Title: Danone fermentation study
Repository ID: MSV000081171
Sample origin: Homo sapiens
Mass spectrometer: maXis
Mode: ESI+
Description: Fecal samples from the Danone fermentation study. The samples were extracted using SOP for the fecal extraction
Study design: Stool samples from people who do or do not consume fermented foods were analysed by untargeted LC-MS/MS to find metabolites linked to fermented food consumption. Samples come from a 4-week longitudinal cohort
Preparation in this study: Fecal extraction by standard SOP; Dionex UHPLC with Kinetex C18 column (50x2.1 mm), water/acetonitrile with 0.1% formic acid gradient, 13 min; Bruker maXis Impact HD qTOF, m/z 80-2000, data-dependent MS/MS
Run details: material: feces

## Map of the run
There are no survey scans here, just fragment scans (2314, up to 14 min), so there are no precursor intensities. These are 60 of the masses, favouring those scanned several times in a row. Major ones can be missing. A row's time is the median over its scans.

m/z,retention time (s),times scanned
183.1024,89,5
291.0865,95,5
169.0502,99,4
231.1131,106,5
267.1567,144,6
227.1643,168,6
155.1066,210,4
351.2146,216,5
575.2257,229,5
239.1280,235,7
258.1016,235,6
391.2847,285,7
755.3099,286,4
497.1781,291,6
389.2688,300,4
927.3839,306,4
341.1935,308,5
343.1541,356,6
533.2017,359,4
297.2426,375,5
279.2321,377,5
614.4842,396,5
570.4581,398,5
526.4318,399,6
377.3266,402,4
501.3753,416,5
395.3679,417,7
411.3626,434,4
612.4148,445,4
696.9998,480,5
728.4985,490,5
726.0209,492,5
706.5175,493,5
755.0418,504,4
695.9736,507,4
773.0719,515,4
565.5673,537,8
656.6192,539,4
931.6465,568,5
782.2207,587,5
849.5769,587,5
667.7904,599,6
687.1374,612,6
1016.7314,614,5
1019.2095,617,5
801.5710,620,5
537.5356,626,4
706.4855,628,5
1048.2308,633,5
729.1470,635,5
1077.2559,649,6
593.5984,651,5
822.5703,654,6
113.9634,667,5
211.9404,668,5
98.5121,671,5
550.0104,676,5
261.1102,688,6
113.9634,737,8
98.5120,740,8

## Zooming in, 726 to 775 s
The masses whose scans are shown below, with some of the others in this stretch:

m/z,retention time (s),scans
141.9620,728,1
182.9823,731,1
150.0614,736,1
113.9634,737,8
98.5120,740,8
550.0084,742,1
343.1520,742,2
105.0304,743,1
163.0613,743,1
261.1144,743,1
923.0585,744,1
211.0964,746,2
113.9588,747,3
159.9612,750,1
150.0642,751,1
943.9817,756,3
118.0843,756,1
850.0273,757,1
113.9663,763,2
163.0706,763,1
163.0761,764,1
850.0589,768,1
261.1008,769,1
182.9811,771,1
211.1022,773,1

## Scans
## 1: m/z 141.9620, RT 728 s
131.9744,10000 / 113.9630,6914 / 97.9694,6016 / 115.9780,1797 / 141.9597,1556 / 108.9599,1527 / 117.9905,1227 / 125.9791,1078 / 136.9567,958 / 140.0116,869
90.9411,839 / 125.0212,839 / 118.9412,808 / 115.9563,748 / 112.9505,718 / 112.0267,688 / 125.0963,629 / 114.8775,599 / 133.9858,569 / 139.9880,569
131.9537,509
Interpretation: Reads as inorganic or metal-containing ion.

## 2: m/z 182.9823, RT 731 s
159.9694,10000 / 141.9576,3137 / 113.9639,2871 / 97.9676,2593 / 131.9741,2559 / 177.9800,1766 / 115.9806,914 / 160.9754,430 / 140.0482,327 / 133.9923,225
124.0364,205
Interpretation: Reads as inorganic or metal-containing ion.

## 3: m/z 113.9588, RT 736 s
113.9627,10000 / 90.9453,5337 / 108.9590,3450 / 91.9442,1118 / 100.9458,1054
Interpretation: Reads as inorganic or metal-containing ion. A better scan would help confirm this.

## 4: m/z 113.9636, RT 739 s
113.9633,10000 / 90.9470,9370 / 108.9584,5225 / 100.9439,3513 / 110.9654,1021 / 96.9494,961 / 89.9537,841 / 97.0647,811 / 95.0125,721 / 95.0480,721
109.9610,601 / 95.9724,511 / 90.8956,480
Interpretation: Probably not a sample metabolite as such: iron adduct ion, FeC2H4NO+.

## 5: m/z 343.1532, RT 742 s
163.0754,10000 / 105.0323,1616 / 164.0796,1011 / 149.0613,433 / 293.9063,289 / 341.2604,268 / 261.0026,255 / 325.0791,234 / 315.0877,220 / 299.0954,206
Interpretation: Likely Di(propylene glycol) dibenzoate, CC(COCC(C)OC(=O)c1ccccc1)OC(=O)c1ccccc1 or a close isomer (C20H22O5, [M+H]+). Class: Benzene and substituted derivatives. A better scan would help confirm this.
Annotated peaks:
  m/z 163.0754 C10H11O2+
Possible structures for C20H22O5 [M+H]+ (probability):
  Di(propylene glycol) dibenzoate, CC(COCC(C)OC(=O)c1ccccc1)OC(=O)c1ccccc1 (0.35)
  2-(2-benzoyloxypropoxy)propyl benzoate, CC(COC(=O)c1ccccc1)OCC(C)OC(=O)c1ccccc1 (0.08)
  3-(3-benzoyloxypropoxy)propyl benzoate, O=C(OCCCOCCCOC(=O)c1ccccc1)c1ccccc1 (0.07)
  2-(1-benzoyloxypropan-2-yloxy)propyl benzoate, CC(COC(=O)c1ccccc1)OC(C)COC(=O)c1ccccc1 (0.06)
  something else (0.44)

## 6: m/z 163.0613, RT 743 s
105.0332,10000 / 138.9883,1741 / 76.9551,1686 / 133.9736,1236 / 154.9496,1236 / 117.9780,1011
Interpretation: Tentative composition C7H7N4O+.

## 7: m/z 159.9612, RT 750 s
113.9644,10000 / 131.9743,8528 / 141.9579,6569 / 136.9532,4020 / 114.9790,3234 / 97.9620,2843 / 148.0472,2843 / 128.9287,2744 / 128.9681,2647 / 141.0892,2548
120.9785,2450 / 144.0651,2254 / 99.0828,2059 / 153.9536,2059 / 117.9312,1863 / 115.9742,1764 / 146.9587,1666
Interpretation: Reads as inorganic or metal-containing ion.

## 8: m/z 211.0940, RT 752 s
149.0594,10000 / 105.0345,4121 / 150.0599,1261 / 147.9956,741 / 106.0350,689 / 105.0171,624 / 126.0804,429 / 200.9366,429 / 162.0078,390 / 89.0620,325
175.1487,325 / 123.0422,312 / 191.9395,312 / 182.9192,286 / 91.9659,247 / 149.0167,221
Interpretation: Tentative composition C9H16NaO4+. A better scan would help confirm this.

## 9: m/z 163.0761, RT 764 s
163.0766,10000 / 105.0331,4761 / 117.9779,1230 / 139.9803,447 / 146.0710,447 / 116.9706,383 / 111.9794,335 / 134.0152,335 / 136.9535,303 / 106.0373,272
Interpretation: Tentative composition C10H11O2+. A better scan would help confirm this.
Annotated peaks:
  m/z 105.0331 C7H5O+ loss of C3H6O
  m/z 163.0766 C10H11O2+ precursor
Possible structures for C10H10O2 [M+H]+ (probability):
  Benzoylacetone, CC(=O)CC(=O)c1ccccc1 (0.10)
  Allyl benzoate, C=CCOC(=O)c1ccccc1 (0.08)
  1-(7-methoxycyclohepta-1,3,4,6-tetraen-1-yl)ethanone, COC1=CC=C=CC=C1C(C)=O (0.04)
  [6-(2-methoxyethenyl)cyclohexa-2,4-dien-1-ylidene]methanone, COC=CC1C=CC=CC1=C=O (0.03)
  something else (0.75)

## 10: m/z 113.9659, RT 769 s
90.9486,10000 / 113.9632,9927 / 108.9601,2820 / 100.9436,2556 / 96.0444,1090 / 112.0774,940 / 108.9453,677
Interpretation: Probably not a sample metabolite as such: iron adduct ion, FeC2H4NO+.

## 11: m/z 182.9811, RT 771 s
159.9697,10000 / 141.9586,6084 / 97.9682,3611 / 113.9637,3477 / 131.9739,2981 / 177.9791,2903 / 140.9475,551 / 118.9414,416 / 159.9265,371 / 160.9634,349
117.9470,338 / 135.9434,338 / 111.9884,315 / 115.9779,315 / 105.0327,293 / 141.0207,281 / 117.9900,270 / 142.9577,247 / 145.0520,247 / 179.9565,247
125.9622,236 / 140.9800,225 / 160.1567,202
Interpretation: Reads as inorganic or metal-containing ion.

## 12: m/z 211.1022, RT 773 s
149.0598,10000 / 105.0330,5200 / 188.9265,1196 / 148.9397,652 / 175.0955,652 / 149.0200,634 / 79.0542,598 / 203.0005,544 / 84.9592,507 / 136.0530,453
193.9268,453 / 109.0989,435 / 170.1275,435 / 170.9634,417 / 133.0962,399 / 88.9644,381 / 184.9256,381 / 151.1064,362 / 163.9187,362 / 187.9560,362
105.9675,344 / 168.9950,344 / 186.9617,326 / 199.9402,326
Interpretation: Unassigned.

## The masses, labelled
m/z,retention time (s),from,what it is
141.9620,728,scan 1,probably an inorganic or metal-containing ion
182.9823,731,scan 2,probably an inorganic or metal-containing ion
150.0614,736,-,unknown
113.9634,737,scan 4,probably an iron adduct ion
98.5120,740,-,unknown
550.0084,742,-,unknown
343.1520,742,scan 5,"likely Di(propylene glycol) dibenzoate or an isomer, C20H22O5 [M+H]+, usually a lab contaminant"
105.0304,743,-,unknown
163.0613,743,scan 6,tentatively C7H7N4O+
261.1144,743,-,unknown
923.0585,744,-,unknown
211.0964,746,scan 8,tentatively C9H16NaO4+
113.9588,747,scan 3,probably an inorganic or metal-containing ion
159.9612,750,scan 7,probably an inorganic or metal-containing ion
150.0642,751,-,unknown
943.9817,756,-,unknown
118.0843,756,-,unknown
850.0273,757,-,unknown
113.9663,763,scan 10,probably an iron adduct ion
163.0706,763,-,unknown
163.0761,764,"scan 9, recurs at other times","tentatively C10H11O2+ (perhaps background, or a peak's tail)"
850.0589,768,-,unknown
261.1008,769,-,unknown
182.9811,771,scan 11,probably an inorganic or metal-containing ion
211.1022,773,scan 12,unknown